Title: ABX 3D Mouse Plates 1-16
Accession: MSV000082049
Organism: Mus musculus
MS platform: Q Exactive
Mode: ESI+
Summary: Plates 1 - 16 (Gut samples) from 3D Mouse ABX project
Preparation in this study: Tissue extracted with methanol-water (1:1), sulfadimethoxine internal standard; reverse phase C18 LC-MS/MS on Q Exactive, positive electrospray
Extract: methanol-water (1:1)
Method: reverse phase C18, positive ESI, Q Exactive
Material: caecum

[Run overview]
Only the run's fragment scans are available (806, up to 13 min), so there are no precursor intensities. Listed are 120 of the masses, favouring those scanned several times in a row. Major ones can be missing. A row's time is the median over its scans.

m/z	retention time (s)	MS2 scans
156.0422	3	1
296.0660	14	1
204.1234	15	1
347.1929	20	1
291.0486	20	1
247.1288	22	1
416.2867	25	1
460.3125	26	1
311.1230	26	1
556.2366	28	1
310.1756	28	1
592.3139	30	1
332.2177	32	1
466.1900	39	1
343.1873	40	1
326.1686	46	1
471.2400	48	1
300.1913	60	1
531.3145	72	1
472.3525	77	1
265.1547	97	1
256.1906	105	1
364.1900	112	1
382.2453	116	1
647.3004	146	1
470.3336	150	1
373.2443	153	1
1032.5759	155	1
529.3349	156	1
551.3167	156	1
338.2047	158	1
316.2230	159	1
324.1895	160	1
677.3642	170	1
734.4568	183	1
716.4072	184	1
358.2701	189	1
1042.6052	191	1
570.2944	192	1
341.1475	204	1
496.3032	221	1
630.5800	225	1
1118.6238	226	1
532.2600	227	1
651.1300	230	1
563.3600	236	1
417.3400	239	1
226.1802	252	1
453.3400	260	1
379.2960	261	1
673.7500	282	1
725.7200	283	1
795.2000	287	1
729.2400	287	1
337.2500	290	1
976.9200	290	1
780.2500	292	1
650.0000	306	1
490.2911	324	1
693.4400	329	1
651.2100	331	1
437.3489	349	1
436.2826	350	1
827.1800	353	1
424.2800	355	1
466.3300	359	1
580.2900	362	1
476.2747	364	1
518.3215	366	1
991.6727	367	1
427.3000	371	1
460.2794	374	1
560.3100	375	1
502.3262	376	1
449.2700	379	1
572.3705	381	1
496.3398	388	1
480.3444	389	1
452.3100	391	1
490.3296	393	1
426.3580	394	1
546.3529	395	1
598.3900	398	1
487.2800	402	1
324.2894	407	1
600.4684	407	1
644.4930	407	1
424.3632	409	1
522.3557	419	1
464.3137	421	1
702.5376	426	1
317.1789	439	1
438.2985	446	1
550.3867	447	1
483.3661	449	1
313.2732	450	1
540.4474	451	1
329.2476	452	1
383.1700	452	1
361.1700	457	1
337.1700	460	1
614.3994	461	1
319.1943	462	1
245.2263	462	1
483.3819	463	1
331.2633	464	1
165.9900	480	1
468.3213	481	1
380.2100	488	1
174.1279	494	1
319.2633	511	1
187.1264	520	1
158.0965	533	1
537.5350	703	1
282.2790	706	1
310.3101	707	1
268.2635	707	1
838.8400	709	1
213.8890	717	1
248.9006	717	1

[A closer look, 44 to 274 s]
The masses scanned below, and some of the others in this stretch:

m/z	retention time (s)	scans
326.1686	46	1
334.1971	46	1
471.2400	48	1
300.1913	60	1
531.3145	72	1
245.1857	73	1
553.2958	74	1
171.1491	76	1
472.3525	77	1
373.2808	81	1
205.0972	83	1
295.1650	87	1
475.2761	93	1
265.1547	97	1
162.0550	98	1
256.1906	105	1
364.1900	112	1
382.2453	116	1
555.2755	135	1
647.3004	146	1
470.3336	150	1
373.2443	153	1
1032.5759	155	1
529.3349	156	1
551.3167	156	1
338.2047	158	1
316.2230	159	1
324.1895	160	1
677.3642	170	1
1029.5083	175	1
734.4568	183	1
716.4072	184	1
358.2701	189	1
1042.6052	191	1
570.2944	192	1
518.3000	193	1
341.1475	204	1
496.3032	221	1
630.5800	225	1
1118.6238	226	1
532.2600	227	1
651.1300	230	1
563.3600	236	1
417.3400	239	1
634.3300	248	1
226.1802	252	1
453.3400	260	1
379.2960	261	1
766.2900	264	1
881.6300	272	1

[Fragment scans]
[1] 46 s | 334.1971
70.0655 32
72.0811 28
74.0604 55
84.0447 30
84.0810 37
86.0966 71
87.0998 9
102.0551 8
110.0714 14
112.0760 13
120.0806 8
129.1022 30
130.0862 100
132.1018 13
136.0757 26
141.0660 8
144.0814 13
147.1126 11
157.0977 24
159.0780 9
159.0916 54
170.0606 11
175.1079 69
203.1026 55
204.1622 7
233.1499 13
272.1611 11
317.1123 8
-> Composition C14H28N3O6+; not identified further.
Peaks:
  272.1611 = C12H22N3O4+ (C2H6O2 lost)
  233.1499 = C10H21N2O4+
  203.1026 = C8H15N2O4+
  175.1079 = C7H15N2O3+
  170.0606 = C11H8NO+
  159.0916 = C10H11N2+
  157.0977 = C7H13N2O2+
  147.1126 = C6H15N2O2+
  144.0814 = C10H10N+
  141.0660 = C6H9N2O2+
  136.0757 = C8H10NO+
  132.1018 = C6H14NO2+
  130.0862 = C6H12NO2+
  129.1022 = C6H13N2O+
  120.0806 = C8H10N+
  112.0760 = C6H10NO+
  110.0714 = C5H8N3+
  102.0551 = C4H8NO2+
  86.0966 = C5H12N+
  84.0810 = C5H10N+
  84.0447 = C4H6NO+
  74.0604 = C3H8NO+
  72.0811 = C4H10N+
  70.0655 = C4H8N+

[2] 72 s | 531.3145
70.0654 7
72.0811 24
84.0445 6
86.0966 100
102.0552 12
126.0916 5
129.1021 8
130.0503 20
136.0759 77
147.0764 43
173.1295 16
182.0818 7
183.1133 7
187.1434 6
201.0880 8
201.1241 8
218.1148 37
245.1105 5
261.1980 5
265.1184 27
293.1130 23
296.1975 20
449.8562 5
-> C23H43N6O8+; most likely C23H42N6O8 as [M+H]+. No structure assigned. Another ion of the same compound would help confirm this.
Peaks:
  296.1975 = C15H26N3O3+
  265.1184 = C13H17N2O4+
  245.1105 = C5H17N4O7+
  201.1241 = C9H17N2O3+
  183.1133 = C9H15N2O2+
  182.0818 = C9H12NO3+
  173.1295 = C8H17N2O2+
  147.0764 = C5H11N2O3+
  136.0759 = C8H10NO+
  130.0503 = C5H8NO3+
  129.1021 = C6H13N2O+
  126.0916 = C7H12NO+
  102.0552 = C4H8NO2+
  86.0966 = C5H12N+
  84.0445 = C4H6NO+
  72.0811 = C4H10N+
  70.0654 = C4H8N+

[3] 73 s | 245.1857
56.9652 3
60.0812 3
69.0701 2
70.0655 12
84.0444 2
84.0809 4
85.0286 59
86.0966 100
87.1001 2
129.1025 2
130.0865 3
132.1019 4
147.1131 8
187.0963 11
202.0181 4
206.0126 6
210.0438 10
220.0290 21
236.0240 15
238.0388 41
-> C12H25N2O3+; most likely C12H24N2O3 as [M+H]+. No structure assigned.
Chance of each structure for C12H24N2O3 [M+H]+:
  Isoleucylisoleucine, CCC(C)C(N)C(=O)NC(C(=O)O)C(C)CC, p=8%
  H-Leu-Ile-OH, CCC(C)C(NC(=O)C(N)CC(C)C)C(=O)O, p=5%
  Leucylleucine, CC(C)CC(N)C(=O)NC(CC(C)C)C(=O)O, p=5%
  H-Ile-Leu-OH, CCC(C)C(N)C(=O)NC(CC(C)C)C(=O)O, p=4%
  not listed, p=78%
Peaks:
  147.1131 = C6H15N2O2+ (C6H10O lost)
  132.1019 = C6H14NO2+
  86.0966 = C5H12N+
  85.0286 = C4H5O2+
  84.0809 = C5H10N+
  70.0655 = C4H8N+

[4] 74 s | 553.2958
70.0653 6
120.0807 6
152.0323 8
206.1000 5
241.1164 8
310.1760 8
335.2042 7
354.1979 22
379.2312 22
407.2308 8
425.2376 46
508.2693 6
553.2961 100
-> Appears at about the same time as scan 2, and the two masses fit one molecule, C23H42N6O8, as [M+H]+ there and [M+Na]+ here. The ion is then C23H42N6NaO8+.
Peaks:
  553.2961 = precursor
  354.1979 = C12H28N5O7+
  335.2042 = C12H27N6O5+
  310.1760 = C15H24N3O4+
  241.1164 = C9H18N2NaO4+
  152.0323 = C5H7NNaO3+
  120.0807 = C8H10N+
  70.0653 = C4H8N+

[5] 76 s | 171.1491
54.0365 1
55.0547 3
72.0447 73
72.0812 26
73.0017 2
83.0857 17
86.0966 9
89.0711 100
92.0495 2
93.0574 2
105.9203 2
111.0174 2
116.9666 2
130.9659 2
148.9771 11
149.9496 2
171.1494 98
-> C9H19N2O+; most likely C9H18N2O as [M+H]+. No structure assigned.
Chance of each structure for C9H18N2O [M+H]+:
  3-Cyclohexyl-1,1-dimethylurea, CN(C)C(=O)NC1CCCCC1, p=17%
  not listed, p=83%
Peaks:
  171.1494 = precursor
  89.0711 = C3H9N2O+ (C6H10 lost)
  86.0966 = C5H12N+ (C4H7NO lost)
  83.0857 = C6H11+ (C3H8N2O lost)
  72.0812 = C4H10N+ (C5H9NO lost)
  72.0447 = C3H6NO+ (C6H13N lost)

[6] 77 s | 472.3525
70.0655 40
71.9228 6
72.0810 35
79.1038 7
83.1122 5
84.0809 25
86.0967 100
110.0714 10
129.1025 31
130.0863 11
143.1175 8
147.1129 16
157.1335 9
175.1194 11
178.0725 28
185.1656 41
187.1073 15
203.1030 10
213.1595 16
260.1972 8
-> C23H46N5O5+; most likely C23H45N5O5 as [M+H]+. No structure assigned. Likely class: Polypeptides.
Peaks:
  260.1972 = C12H26N3O3+
  213.1595 = C11H21N2O2+
  203.1030 = C8H15N2O4+
  187.1073 = C8H15N2O3+
  185.1656 = C10H21N2O+
  178.0725 = C7H8N5O+
  175.1194 = C6H15N4O2+
  157.1335 = C8H17N2O+
  147.1129 = C6H15N2O2+
  143.1175 = C7H15N2O+
  130.0863 = C6H12NO2+
  129.1025 = C6H13N2O+
  110.0714 = C5H8N3+
  86.0967 = C5H12N+
  84.0809 = C5H10N+
  72.0810 = C4H10N+
  70.0655 = C4H8N+

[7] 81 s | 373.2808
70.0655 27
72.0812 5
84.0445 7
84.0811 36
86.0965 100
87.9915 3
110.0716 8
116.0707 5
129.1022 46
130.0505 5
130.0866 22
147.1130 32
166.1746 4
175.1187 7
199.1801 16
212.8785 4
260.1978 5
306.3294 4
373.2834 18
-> isoleucylisoleucyllysine, C18H36N4O4, [M+H]+, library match (level 2). SMILES CCC(C)C(N)C(=O)NC(C(=O)NC(CCCCN)C(=O)O)C(C)CC Isomers are not excluded.
Peaks:
  373.2834 = precursor
  260.1978 = C12H26N3O3+
  199.1801 = C11H23N2O+
  147.1130 = C6H15N2O2+
  130.0866 = C6H12NO2+
  130.0505 = C5H8NO3+
  129.1022 = C6H13N2O+
  116.0707 = C5H10NO2+
  110.0716 = C5H8N3+
  86.0965 = C5H12N+
  84.0811 = C5H10N+
  84.0445 = C4H6NO+
  72.0812 = C4H10N+
  70.0655 = C4H8N+

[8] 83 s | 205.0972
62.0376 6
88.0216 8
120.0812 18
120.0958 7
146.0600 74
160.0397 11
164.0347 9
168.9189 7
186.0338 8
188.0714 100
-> Composition C11H13N2O2+; not identified further. Likely class: Indoles and derivatives.
Peaks:
  188.0714 = C11H10NO2+ (NH3 lost)
  160.0397 = C9H6NO2+ (C2H7N lost)
  146.0600 = C9H8NO+ (C2H5NO lost)
  120.0812 = C8H10N+ (C3H3NO2 lost)

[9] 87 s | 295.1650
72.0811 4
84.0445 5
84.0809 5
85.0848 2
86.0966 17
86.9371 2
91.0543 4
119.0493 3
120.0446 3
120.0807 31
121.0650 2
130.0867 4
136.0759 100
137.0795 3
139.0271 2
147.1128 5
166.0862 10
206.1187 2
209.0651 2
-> Level 2: H-Tyr-Leu-OH | C15H22N2O4 | [M+H]+ | CC(C)CC(NC(=O)C(N)Cc1ccc(O)cc1)C(=O)O Stereochemistry is not determined.
Peaks:
  166.0862 = C9H12NO2+
  136.0759 = C8H10NO+
  130.0867 = C6H12NO2+
  121.0650 = C8H9O+
  120.0807 = C8H10N+
  119.0493 = C8H7O+
  91.0543 = C7H7+
  86.0966 = C5H12N+
  84.0809 = C5H10N+
  84.0445 = C4H6NO+
  72.0811 = C4H10N+

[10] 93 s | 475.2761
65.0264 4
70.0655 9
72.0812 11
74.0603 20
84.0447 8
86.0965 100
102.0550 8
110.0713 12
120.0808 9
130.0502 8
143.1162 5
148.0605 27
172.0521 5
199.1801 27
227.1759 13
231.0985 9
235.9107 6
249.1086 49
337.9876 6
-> C21H39N4O8+; most likely C21H38N4O8 as [M+H]+. No structure assigned.
Chance of each structure for C21H38N4O8 [M+H]+:
  CCC(C)C(N)C(=O)NC(CC(C)C)C(=O)NC(C(=O)NC(CCC(=O)O)C(=O)O)C(C)O, p=14%
  CCC(C)C(N)C(=O)NC(C(=O)NC(C(=O)NC(CCC(=O)O)C(=O)O)C(C)O)C(C)CC (in silico), p=8%
  CCC(C)C(NC(=O)C(N)CC(C)C)C(=O)NC(C(=O)NC(CCC(=O)O)C(=O)O)C(C)O (in silico), p=3%
  not listed, p=75%
Peaks:
  249.1086 = C9H17N2O6+
  231.0985 = C9H15N2O5+
  227.1759 = C12H23N2O2+
  199.1801 = C11H23N2O+
  148.0605 = C5H10NO4+
  130.0502 = C5H8NO3+
  120.0808 = C8H10N+
  110.0713 = C5H8N3+
  102.0550 = C4H8NO2+
  86.0965 = C5H12N+
  84.0447 = C4H6NO+
  74.0603 = C3H8NO+
  72.0812 = C4H10N+
  70.0655 = C4H8N+

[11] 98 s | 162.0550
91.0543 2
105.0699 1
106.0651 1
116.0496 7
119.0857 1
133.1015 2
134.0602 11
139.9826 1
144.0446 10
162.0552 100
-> C9H8NO2+; most likely C9H7NO2 as [M+H]+. No structure assigned.
Chance of each structure for C9H7NO2 [M+H]+:
  3-hydroxy-1H-quinolin-2-one, O=c1[nH]c2ccccc2cc1O, p=12%
  2,8-Quinolinediol, O=c1ccc2cccc(O)c2[nH]1, p=7%
  quinoline-2,6-diol, Oc1ccc2nc(O)ccc2c1, p=6%
  2,4-Quinolinediol, Oc1cc(O)c2ccccc2n1, p=5%
  not listed, p=70%
Peaks:
  162.0552 = precursor
  144.0446 = C9H6NO+ (H2O lost)
  134.0602 = C8H8NO+ (CO lost)
  116.0496 = C8H6N+ (CH2O2 lost)
  106.0651 = C7H8N+ (C2O2 lost)
  91.0543 = C7H7+ (C2HNO2 lost)

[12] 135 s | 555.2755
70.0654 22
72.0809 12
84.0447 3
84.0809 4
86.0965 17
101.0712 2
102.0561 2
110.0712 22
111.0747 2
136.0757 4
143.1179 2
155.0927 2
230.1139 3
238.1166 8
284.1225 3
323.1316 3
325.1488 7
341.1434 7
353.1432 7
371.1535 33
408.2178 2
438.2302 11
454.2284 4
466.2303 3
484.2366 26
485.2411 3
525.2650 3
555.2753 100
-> Small ions: 155.0927 C6H11N4O+, 143.1179 C7H15N2O+, 136.0757 C8H10NO+, 110.0712 C5H8N3+, 101.0712 C4H9N2O+, 86.0965 C5H12N+, 84.0809 C5H10N+, 84.0447 C4H6NO+, 72.0809 C4H10N+, 70.0654 C4H8N+. Possible markers: 110.0712 (histidine immonium), 86.0965 (leucine or isoleucine immonium), 70.0654 (proline immonium). Formula: undetermined. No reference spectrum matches.

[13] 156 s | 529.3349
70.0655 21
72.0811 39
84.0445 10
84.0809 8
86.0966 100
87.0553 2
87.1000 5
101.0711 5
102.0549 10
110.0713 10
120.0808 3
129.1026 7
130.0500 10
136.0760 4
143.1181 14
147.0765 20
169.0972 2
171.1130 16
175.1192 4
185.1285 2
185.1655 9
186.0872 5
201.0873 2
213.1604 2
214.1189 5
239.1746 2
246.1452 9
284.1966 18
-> Composition C24H45N6O7+; not identified further. Likely class: Carboxylic acids and derivatives.
Peaks:
  284.1966 = C14H26N3O3+
  246.1452 = C10H20N3O4+
  214.1189 = C9H16N3O3+
  186.0872 = C7H12N3O3+
  185.1655 = C10H21N2O+
  175.1192 = C6H15N4O2+
  171.1130 = C8H15N2O2+
  147.0765 = C5H11N2O3+
  143.1181 = C7H15N2O+
  136.0760 = C8H10NO+
  130.0500 = C5H8NO3+
  129.1026 = C6H13N2O+
  110.0713 = C5H8N3+
  102.0549 = C4H8NO2+
  101.0711 = C4H9N2O+
  86.0966 = C5H12N+
  84.0809 = C5H10N+
  84.0445 = C4H6NO+
  72.0811 = C4H10N+
  70.0655 = C4H8N+

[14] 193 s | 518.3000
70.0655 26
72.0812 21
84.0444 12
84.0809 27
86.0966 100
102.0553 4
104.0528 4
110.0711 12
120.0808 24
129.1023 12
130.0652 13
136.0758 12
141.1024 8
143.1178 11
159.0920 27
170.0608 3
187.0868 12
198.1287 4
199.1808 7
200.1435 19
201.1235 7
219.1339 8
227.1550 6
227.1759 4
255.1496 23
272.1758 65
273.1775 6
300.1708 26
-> C26H40N5O6+; most likely C26H39N5O6 as [M+H]+. No structure assigned. Likely class: Polypeptides.
Peaks:
  300.1708 = C17H22N3O2+
  272.1758 = C16H22N3O+
  255.1496 = C16H19N2O+
  227.1550 = C15H19N2+
  219.1339 = C9H19N2O4+
  201.1235 = C9H17N2O3+
  200.1435 = C14H18N+
  199.1808 = C11H23N2O+
  187.0868 = C11H11N2O+
  159.0920 = C10H11N2+
  143.1178 = C7H15N2O+
  141.1024 = C7H13N2O+
  136.0758 = C8H10NO+
  130.0652 = C9H8N+
  129.1023 = C6H13N2O+
  120.0808 = C8H10N+
  110.0711 = C5H8N3+
  86.0966 = C5H12N+
  84.0809 = C5H10N+
  84.0444 = C4H6NO+
  72.0812 = C4H10N+
  70.0655 = C4H8N+

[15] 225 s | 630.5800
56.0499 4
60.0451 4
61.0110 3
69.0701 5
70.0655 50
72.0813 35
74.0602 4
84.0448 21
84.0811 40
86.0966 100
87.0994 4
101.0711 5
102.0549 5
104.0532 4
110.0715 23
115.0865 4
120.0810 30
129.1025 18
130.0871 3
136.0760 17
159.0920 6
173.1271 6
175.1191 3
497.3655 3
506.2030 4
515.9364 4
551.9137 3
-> Small ions: 159.0920 C10H11N2+, 136.0760 C8H10NO+, 129.1025 C6H13N2O+, 120.0810 C8H10N+, 110.0715 C5H8N3+, 102.0549 C4H8NO2+, 86.0966 C5H12N+, 84.0811 C5H10N+, 84.0448 C4H6NO+, 72.0813 C4H10N+, 70.0655 C4H8N+. Possible markers: 136.0760 (tyrosine immonium), 120.0810 (phenylalanine immonium), 110.0715 (histidine immonium). Ranked ion formulas (unconfirmed): C41H76NO3+, score 0.32. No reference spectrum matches.

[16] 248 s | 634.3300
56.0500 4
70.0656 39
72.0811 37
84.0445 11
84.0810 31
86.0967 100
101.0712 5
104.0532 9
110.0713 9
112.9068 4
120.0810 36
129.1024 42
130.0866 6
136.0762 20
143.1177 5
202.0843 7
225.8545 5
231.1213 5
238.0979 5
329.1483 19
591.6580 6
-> Small ions: 136.0762 C8H10NO+, 130.0866 C6H12NO2+, 129.1024 C6H13N2O+, 120.0810 C8H10N+, 110.0713 C5H8N3+, 86.0967 C5H12N+, 84.0810 C5H10N+, 84.0445 C4H6NO+, 72.0811 C4H10N+, 70.0656 C4H8N+. Possible markers: 136.0762 (tyrosine immonium), 120.0810 (phenylalanine immonium), 86.0967 (leucine or isoleucine immonium). Formula: undetermined. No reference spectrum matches.

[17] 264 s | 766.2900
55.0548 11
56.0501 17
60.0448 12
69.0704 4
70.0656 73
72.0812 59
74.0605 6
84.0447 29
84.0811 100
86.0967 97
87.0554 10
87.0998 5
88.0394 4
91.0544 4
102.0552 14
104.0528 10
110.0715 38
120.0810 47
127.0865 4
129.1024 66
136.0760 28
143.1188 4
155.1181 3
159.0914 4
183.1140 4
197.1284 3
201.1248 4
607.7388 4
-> Small ions: 136.0760 C8H10NO+, 129.1024 C6H13N2O+, 120.0810 C8H10N+, 110.0715 C5H8N3+, 102.0552 C4H8NO2+, 87.0554 C3H7N2O+, 86.0967 C5H12N+, 84.0811 C5H10N+, 84.0447 C4H6NO+, 74.0605 C3H8NO+, 72.0812 C4H10N+, 70.0656 C4H8N+, 60.0448 C2H6NO+, 56.0501 C3H6N+, 55.0548 C4H7+. Possible markers: 136.0760 (tyrosine immonium), 120.0810 (phenylalanine immonium), 110.0715 (histidine immonium). Formula: undetermined. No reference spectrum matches.

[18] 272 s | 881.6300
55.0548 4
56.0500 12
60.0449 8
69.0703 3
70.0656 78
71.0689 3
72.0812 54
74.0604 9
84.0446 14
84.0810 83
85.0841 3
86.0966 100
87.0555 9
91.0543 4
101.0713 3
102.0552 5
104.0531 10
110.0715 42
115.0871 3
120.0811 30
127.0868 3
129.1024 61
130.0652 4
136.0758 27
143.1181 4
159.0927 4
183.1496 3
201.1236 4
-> Small ions: 136.0758 C8H10NO+, 129.1024 C6H13N2O+, 120.0811 C8H10N+, 110.0715 C5H8N3+, 87.0555 C3H7N2O+, 86.0966 C5H12N+, 84.0810 C5H10N+, 84.0446 C4H6NO+, 74.0604 C3H8NO+, 72.0812 C4H10N+, 70.0656 C4H8N+, 60.0449 C2H6NO+, 56.0500 C3H6N+. Possible markers: 136.0758 (tyrosine immonium), 120.0811 (phenylalanine immonium), 110.0715 (histidine immonium). Formula: undetermined. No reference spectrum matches.

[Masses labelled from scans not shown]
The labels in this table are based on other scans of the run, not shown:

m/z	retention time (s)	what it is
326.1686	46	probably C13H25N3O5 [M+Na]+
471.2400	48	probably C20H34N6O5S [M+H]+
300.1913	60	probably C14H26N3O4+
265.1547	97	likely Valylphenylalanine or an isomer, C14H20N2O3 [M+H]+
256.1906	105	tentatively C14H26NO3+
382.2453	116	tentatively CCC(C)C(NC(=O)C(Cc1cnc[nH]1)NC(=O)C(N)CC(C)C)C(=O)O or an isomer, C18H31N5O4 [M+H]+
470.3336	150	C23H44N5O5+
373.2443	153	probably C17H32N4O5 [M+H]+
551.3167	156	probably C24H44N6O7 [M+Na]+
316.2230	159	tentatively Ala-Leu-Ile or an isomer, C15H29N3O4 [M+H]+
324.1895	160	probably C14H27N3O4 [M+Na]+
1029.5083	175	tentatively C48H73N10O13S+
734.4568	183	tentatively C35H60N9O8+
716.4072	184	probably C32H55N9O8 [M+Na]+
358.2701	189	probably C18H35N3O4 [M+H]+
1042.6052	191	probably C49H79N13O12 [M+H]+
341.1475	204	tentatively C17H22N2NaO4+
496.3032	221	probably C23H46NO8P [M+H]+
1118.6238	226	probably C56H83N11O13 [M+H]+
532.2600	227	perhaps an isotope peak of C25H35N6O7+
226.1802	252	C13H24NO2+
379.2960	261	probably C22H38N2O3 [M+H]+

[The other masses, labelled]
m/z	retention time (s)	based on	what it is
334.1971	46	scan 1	C14H28N3O6+
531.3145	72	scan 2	probably C23H42N6O8 [M+H]+
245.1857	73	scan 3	probably C12H24N2O3 [M+H]+
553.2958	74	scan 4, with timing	probably [M+Na]+ of the molecule that gives 531.3145 (C23H42N6O8)
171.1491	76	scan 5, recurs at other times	probably C9H18N2O [M+H]+ (perhaps background, or a peak's tail)
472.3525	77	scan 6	probably C23H45N5O5 [M+H]+
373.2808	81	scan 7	putatively isoleucylisoleucyllysine or an isomer, C18H36N4O4 [M+H]+
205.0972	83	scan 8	C11H13N2O2+
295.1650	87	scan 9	putatively H-Tyr-Leu-OH or an isomer, C15H22N2O4 [M+H]+
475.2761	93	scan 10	probably C21H38N4O8 [M+H]+
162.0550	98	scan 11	probably C9H7NO2 [M+H]+
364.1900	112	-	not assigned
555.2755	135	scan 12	not assigned
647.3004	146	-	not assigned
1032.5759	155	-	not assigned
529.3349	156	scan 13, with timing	probably [M+H]+ of the molecule that gives 551.3167 (C24H44N6O7)
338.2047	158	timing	probably [M+Na]+ of the molecule that gives 316.2230 (tentatively Ala-Leu-Ile or an isomer)
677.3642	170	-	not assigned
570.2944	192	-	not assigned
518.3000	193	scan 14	probably C26H39N5O6 [M+H]+
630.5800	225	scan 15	not assigned
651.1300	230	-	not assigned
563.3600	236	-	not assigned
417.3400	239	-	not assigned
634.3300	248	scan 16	not assigned
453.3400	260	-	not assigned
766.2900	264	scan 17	not assigned
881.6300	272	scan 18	not assigned

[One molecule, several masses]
- At 72 s, 2 masses probably come from one molecule, C23H42N6O8: 531.3145 [M+H]+ and 553.2958 [M+Na]+.
- At 156 s, 2 masses probably come from one molecule, C24H44N6O7: 551.3167 [M+Na]+ and 529.3349 [M+H]+.
- At 159 s, 2 masses probably come from one molecule, tentatively Ala-Leu-Ile or an isomer (C15H29N3O4): 316.2230 [M+H]+ and 338.2047 [M+Na]+.